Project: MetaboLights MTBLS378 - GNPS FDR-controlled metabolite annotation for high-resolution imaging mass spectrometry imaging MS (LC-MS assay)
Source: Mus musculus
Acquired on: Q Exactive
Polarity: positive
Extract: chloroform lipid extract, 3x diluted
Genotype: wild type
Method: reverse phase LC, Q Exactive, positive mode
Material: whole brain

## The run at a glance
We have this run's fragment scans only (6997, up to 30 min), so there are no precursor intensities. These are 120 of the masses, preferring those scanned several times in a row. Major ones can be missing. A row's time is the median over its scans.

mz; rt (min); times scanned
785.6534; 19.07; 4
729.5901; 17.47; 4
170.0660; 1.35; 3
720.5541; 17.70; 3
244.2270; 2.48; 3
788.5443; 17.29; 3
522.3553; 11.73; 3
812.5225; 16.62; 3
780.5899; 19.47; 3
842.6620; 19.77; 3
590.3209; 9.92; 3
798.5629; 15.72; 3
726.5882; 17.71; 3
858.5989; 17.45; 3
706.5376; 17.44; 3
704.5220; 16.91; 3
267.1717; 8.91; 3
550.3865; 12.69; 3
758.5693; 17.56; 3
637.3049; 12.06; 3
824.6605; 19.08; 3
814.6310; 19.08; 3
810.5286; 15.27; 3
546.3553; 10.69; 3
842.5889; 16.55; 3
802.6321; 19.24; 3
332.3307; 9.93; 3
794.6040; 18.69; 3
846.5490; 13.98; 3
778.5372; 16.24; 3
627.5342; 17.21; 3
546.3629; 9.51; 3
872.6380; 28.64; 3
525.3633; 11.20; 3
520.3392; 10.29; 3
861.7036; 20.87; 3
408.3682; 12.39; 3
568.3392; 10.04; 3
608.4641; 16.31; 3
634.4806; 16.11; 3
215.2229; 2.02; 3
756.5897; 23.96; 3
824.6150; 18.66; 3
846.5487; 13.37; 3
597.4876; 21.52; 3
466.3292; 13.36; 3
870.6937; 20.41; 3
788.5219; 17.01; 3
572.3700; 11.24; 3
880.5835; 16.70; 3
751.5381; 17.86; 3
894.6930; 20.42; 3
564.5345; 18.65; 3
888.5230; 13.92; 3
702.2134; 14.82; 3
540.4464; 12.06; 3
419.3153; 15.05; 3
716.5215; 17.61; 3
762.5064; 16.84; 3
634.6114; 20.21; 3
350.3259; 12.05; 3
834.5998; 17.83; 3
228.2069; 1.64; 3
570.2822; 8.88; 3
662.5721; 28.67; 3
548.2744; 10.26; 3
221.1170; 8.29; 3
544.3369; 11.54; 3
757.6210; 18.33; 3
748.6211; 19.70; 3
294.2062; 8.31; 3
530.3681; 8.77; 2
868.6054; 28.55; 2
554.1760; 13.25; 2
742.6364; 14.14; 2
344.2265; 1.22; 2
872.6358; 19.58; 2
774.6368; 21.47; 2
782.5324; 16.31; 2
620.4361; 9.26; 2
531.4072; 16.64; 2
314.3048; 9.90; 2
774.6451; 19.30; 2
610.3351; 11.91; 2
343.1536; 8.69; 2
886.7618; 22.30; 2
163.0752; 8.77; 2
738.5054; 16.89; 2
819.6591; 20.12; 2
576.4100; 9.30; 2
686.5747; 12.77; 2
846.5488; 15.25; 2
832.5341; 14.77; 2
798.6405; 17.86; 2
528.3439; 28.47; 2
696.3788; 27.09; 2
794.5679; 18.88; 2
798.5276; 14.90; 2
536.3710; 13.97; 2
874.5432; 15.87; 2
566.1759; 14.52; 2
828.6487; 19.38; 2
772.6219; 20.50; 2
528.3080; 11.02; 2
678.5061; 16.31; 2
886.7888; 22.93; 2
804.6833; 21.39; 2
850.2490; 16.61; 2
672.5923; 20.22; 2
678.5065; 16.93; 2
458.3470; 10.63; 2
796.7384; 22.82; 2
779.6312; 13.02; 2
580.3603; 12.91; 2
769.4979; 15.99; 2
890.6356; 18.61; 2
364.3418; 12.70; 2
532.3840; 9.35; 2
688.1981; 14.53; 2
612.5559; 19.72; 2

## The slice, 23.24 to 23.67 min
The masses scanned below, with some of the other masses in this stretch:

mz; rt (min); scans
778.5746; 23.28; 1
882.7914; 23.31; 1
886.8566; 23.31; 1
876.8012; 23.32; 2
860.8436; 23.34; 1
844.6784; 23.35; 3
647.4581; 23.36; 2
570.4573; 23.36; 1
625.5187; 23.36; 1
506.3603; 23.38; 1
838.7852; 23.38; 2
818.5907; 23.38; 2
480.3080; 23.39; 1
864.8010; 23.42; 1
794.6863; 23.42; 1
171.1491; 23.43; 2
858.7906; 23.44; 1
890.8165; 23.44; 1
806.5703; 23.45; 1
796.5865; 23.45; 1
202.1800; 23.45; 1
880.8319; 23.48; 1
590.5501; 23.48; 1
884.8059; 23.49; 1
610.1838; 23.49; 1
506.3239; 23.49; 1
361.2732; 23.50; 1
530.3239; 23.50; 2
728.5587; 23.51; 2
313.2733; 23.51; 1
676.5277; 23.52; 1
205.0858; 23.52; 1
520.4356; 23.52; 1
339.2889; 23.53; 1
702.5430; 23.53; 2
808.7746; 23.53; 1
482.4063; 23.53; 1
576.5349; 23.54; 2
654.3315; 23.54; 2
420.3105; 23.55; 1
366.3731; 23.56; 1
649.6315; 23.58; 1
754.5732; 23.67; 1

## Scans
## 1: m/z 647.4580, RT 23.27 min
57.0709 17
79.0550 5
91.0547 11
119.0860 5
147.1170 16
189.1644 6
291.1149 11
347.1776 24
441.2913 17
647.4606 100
Ion C42H64O3P+, likely [M+H]+ of C42H63O3P; structure open. Class: Benzene and substituted derivatives.

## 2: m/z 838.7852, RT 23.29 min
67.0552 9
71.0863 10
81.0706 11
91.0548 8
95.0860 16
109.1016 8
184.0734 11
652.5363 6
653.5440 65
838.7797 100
Small ions: 109.1016 C8H13+, 95.0860 C7H11+, 91.0548 C7H7+, 81.0706 C6H9+, 71.0863 C5H11+.

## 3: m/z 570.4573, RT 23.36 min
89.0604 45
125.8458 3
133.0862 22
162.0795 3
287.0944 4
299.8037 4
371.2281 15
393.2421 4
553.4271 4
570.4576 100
Ion C29H64NO9+, likely [M+NH4]+ of C29H60O9; structure open. Class: Organooxygen compounds.
Structure candidates for C29H60O9 [M+NH4]+, most likely first:
- CCCCCCCCCCCC(C)OCCOCCOCCOCCOCCOCCOCCOCCO: 0.26
- CCCCCCCCCCCCCOCCOCCOCCOCCOCCOCCOCCOCCO: 0.14
- CCCCCCCCCCC(CC)OCCOCCOCCOCCOCCOCCOCCOCCO (in silico): 0.04
- CCCCCCC(CCCCCC)OCCOCCOCCOCCOCCOCCOCCOCCO (in silico): 0.03
- other: 0.53

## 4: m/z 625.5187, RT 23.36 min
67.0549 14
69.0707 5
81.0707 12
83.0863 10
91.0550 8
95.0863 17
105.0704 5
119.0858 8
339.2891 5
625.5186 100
Fragments: 95.0863 C7H11+, 67.0549 C5H7+. Ion C41H69O4+, likely [M+H-H2O]+ of C41H70O5; structure open. Class: Glycerolipids.

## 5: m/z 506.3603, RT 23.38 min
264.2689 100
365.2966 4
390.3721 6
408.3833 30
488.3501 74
Assigned ions: 488.3501 C26H51NO5P+, 264.2689 C18H34N+. Likely the lipid CerP 26:1;O2 (C26H52NO6P, [M+H]+).

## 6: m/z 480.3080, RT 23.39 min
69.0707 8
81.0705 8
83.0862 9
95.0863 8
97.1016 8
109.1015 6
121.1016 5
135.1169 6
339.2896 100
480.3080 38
Fragment formulas: 339.2896 C21H39O3+, 97.1016 C7H13+, 95.0863 C7H11+, 83.0862 C6H11+, 81.0705 C6H9+, 69.0707 C5H9+. Fragments are those of a lysophosphatidylethanolamine. Mass fits LPE 18:1, C23H46NO7P, as [M+H]+.

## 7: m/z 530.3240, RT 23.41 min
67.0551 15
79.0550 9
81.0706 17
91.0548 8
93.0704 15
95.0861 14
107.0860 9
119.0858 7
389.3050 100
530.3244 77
Assigned ions: 389.3050 C25H41O3+, 93.0704 C7H9+, 81.0706 C6H9+, 67.0551 C5H7+. Lipid: LPE 22:4 (C27H48NO7P, [M+H]+).

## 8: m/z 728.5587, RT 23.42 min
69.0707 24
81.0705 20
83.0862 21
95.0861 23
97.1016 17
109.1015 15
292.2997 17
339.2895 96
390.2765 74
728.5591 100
The ion is C41H79NO7P+. Class: Glycerophospholipids.

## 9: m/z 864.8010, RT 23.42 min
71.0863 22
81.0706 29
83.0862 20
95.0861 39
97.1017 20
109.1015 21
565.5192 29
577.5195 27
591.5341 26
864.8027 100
Lipid: TG 51:1 (C54H102O6, [M+NH4]+). Sum composition; the individual chains are not resolved.

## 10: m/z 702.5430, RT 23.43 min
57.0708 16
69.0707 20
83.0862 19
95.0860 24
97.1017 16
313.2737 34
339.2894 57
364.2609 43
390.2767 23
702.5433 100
The ion is C39H77NO7P+. Class: Glycerophospholipids.

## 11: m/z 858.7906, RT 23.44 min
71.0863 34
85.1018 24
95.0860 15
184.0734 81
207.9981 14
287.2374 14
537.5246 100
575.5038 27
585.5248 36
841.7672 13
Neutral losses: NH3 to 841.7672. Small ions: 95.0860 C7H11+, 85.1018 C6H13+, 71.0863 C5H11+.

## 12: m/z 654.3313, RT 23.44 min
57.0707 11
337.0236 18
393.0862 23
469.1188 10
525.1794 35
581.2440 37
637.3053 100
Fragment formulas: 637.3053 C33H51O8P2+, 581.2440 C29H43O8P2+, 393.0862 C15H23O8P2+, 57.0707 C4H9+. Tentatively CC(C)(C)c1ccc(OP2(=O)OCC3(CO2)COP(=O)(Oc2ccc(C(C)(C)C)cc2C(C)(C)C)OC3)c(C(C)(C)C)c1 or a related isomer (C33H50O8P2, [M+NH4]+).
Structure candidates for C33H50O8P2 [M+NH4]+, most likely first:
- CC(C)(C)c1ccc(OP2(=O)OCC3(CO2)COP(=O)(Oc2ccc(C(C)(C)C)cc2C(C)(C)C)OC3)c(C(C)(C)C)c1: 0.37
- other: 0.63

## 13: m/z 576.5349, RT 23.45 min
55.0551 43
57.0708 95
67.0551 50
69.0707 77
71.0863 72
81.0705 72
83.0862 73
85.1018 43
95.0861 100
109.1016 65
Ion C37H70NO3+, likely [M+NH4]+ of C37H66O3; structure open.
Structure candidates for C37H66O3 [M+NH4]+, most likely first:
- Epomusenin A, CCCCCCCCCCCCC=CCCC1OC1CCCCCCCCCCCCCCC1=CC(C)OC1=O: 0.07
- CCCCCCCCCCCCCCC1OC1CCC=CCCCCCCCCCCCCC1=CC(C)OC1=O (in silico): 0.04
- other: 0.89

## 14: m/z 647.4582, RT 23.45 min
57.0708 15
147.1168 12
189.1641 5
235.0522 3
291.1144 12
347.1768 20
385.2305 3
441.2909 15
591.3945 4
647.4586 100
Ion C42H64O3P+, likely [M+H]+ of C42H63O3P; structure open. Class: Benzene and substituted derivatives.

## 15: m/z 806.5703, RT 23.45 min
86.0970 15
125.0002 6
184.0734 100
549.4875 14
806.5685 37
Peaks explained: 125.0002 C2H6O4P+, 86.0970 C5H12N+. phosphatidylcholine; PC 38:6; C46H80NO8P; [M+H]+.

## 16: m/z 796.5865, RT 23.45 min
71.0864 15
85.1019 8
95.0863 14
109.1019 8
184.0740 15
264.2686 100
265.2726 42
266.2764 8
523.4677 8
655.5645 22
Small ions: 109.1019 C8H13+, 95.0863 C7H11+, 85.1019 C6H13+, 71.0864 C5H11+.

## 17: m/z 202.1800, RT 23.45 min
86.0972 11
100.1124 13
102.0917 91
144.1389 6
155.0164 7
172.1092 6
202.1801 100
The ion is C11H24NO2+.
Structure candidates for C11H20O2 [M+NH4]+, most likely first:
- Cyclohexyl isovalerate, CC(C)CC(=O)OC1CCCCC1: 0.27
- other: 0.73

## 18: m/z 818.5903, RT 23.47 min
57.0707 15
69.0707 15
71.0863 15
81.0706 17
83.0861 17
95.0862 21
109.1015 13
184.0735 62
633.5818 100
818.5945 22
[M+H]+ of PS 38:1, C44H84NO10P (rule-based lipid annotation). Only the total of carbons and double bonds is known.

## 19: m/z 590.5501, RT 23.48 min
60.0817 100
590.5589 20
Small ions: 60.0817 C3H10N+. Ranked ion formulas (unconfirmed): C38H72NO3+ 0.64. Top candidate: [M+H]+ of C38H71NO3.

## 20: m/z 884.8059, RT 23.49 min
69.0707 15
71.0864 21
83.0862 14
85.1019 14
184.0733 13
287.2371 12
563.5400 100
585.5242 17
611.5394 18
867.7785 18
Tentative composition C57H106NO5+.

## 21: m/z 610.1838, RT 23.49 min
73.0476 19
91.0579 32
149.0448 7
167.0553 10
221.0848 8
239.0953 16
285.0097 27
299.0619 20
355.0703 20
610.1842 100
Reads as siloxane background ion.

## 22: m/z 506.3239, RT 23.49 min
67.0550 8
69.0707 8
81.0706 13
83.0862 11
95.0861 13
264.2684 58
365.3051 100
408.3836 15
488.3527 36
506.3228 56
Fragment formulas: 365.3051 C23H41O3+, 81.0706 C6H9+. Level 3: LPE 20:2 | C25H48NO7P | [M+H]+. Double-bond position and branching are not determined.

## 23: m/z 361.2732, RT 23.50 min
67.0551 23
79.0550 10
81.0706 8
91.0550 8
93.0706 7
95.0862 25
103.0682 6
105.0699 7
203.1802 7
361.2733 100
Assigned ions: 95.0862 C7H11+, 67.0551 C5H7+. The ion is C23H37O3+.
Structure candidates for C23H36O3 [M+H]+, most likely first:
- O-Arachidonoyl Glycidol, CCCCCC=CCC=CCC=CCC=CCCCC(=O)OCC1CO1: 0.16
- other: 0.84

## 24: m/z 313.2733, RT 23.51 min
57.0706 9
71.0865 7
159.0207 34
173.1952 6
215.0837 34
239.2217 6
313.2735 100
Tentative composition C19H37O3+.

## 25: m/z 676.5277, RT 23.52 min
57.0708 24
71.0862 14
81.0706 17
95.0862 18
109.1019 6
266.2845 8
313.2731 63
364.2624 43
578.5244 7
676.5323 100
Fragments: 364.2624 C18H39NO4P+, 95.0862 C7H11+, 81.0706 C6H9+, 57.0708 C4H9+. The ion is C37H75NO7P+. Class: Glycerophospholipids.

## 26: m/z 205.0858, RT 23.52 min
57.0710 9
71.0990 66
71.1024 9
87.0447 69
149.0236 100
The ion is C12H13O3+.

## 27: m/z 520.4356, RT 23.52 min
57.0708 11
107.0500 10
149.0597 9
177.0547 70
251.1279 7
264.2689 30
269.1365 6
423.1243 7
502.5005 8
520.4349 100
Small ions: 107.0500 C7H7O+.

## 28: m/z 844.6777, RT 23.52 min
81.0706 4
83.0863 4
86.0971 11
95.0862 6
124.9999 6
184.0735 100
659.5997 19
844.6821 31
PC 40:1, C48H94NO8P, [M+H]+; phosphatidylcholine by its class-specific fragments.

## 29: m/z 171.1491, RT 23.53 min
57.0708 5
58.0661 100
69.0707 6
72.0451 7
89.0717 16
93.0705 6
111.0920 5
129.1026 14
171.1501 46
Fragment formulas: 89.0717 C3H9N2O+, 58.0661 C3H8N+. The ion is C9H19N2O+.
Structure candidates for C9H18N2O [M+H]+, most likely first:
- 3-Cyclohexyl-1,1-dimethylurea, CN(C)C(=O)NC1CCCCC1: 0.11
- other: 0.89

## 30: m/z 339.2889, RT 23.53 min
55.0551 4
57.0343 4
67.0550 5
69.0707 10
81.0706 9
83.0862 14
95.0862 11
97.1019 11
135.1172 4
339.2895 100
The ion is C21H39O3+. Class: Glycerolipids.

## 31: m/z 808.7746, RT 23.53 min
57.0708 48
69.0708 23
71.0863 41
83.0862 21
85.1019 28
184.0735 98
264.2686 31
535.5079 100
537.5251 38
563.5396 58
Small ions: 85.1019 C6H13+, 83.0862 C6H11+, 71.0863 C5H11+, 69.0708 C5H9+.

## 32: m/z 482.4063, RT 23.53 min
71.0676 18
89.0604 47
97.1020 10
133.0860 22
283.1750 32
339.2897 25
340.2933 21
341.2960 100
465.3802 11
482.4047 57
Assigned product ions: 465.3802 C25H53O7+, 97.1020 C7H13+. Ion C25H56NO7+, likely [M+NH4]+ of C25H52O7; structure open.

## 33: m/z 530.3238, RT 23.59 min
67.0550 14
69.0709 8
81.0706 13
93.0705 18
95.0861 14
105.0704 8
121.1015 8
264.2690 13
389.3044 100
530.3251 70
Peaks explained: 95.0861 C7H11+, 93.0705 C7H9+, 67.0550 C5H7+. lysophosphatidylethanolamine; LPE 22:4; C27H48NO7P; [M+H]+.

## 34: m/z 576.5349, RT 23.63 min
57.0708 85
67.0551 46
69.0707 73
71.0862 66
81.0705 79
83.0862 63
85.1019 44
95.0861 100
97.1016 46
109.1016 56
Assigned ions: 95.0861 C7H11+, 81.0705 C6H9+, 69.0707 C5H9+, 57.0708 C4H9+. Ion C37H70NO3+, likely [M+NH4]+ of C37H66O3; structure open.
Structure candidates for C37H66O3 [M+NH4]+, most likely first:
- Epomusenin A, CCCCCCCCCCCCC=CCCC1OC1CCCCCCCCCCCCCCC1=CC(C)OC1=O: 0.07
- CCCCCCCCCCCCCCC1OC1CCC=CCCCCCCCCCCCCC1=CC(C)OC1=O (in silico): 0.04
- other: 0.89

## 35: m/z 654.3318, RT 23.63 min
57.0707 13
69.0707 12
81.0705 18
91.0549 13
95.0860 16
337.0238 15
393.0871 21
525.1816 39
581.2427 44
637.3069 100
Neutral losses: NH3 to 637.3069. Tentatively CC(C)(C)c1ccc(OP2(=O)OCC3(CO2)COP(=O)(Oc2ccc(C(C)(C)C)cc2C(C)(C)C)OC3)c(C(C)(C)C)c1 (C33H50O8P2, [M+NH4]+).
Structure candidates for C33H50O8P2 [M+NH4]+, most likely first:
- CC(C)(C)c1ccc(OP2(=O)OCC3(CO2)COP(=O)(Oc2ccc(C(C)(C)C)cc2C(C)(C)C)OC3)c(C(C)(C)C)c1: 0.60
- other: 0.40

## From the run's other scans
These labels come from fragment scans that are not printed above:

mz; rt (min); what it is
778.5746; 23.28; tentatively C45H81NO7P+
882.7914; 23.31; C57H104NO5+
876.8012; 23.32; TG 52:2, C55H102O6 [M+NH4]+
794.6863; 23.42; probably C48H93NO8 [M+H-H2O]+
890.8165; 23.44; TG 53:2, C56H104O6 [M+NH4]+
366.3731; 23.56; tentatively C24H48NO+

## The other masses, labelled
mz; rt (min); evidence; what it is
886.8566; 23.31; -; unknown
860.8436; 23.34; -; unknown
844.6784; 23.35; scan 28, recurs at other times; PC 40:1, C48H94NO8P [M+H]+ (perhaps background, or a peak's tail)
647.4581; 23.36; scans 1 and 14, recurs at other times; probably C42H63O3P [M+H]+ (perhaps background, or a peak's tail)
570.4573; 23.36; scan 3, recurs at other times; probably C29H60O9 [M+NH4]+ (perhaps background, or a peak's tail)
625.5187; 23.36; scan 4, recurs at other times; probably C41H70O5 [M+H-H2O]+ (perhaps background, or a peak's tail)
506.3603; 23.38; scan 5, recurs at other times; likely CerP 26:1;O2, C26H52NO6P [M+H]+, often an added standard (perhaps background, or a peak's tail)
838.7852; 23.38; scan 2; unknown
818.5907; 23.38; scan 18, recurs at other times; PS 38:1, C44H84NO10P [M+H]+ (perhaps background, or a peak's tail)
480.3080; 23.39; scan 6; LPE 18:1, C23H46NO7P [M+H]+
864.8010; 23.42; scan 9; TG 51:1, C54H102O6 [M+NH4]+
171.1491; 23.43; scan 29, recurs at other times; C9H19N2O+ (perhaps background, or a peak's tail)
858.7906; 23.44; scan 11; unknown
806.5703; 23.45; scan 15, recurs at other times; PC 38:6, C46H80NO8P [M+H]+ (perhaps background, or a peak's tail)
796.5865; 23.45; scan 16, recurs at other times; unknown (perhaps background, or a peak's tail)
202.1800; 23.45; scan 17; C11H24NO2+
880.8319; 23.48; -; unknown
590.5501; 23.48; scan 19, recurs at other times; unknown (perhaps background, or a peak's tail)
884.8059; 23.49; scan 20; tentatively C57H106NO5+
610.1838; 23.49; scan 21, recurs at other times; probably a siloxane background ion (perhaps background, or a peak's tail)
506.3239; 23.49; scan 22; LPE 20:2, C25H48NO7P [M+H]+
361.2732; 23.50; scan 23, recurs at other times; C23H37O3+ (perhaps background, or a peak's tail)
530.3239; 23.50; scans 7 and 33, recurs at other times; LPE 22:4, C27H48NO7P [M+H]+ (perhaps background, or a peak's tail)
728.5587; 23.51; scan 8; C41H79NO7P+
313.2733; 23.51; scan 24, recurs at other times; tentatively C19H37O3+ (perhaps background, or a peak's tail)
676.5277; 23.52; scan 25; C37H75NO7P+
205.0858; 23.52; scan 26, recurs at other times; C12H13O3+ (perhaps background, or a peak's tail)
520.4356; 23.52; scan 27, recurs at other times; unknown (perhaps background, or a peak's tail)
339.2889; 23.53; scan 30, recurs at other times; C21H39O3+ (perhaps background, or a peak's tail)
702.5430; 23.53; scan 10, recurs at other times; C39H77NO7P+ (perhaps background, or a peak's tail)
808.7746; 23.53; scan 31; unknown
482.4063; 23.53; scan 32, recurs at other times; probably C25H52O7 [M+NH4]+ (perhaps background, or a peak's tail)
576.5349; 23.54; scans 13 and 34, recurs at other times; probably C37H66O3 [M+NH4]+ (perhaps background, or a peak's tail)
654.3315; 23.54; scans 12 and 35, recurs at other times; tentatively CC(C)(C)c1ccc(OP2(=O)OCC3(CO2)COP(=O)(Oc2ccc(C(C)(C)C)cc2C(C)(C)C)OC3)c(C(C)(C)C)c1 or an isomer, C33H50O8P2 [M+NH4]+, usually a lab contaminant (perhaps background, or a peak's tail)
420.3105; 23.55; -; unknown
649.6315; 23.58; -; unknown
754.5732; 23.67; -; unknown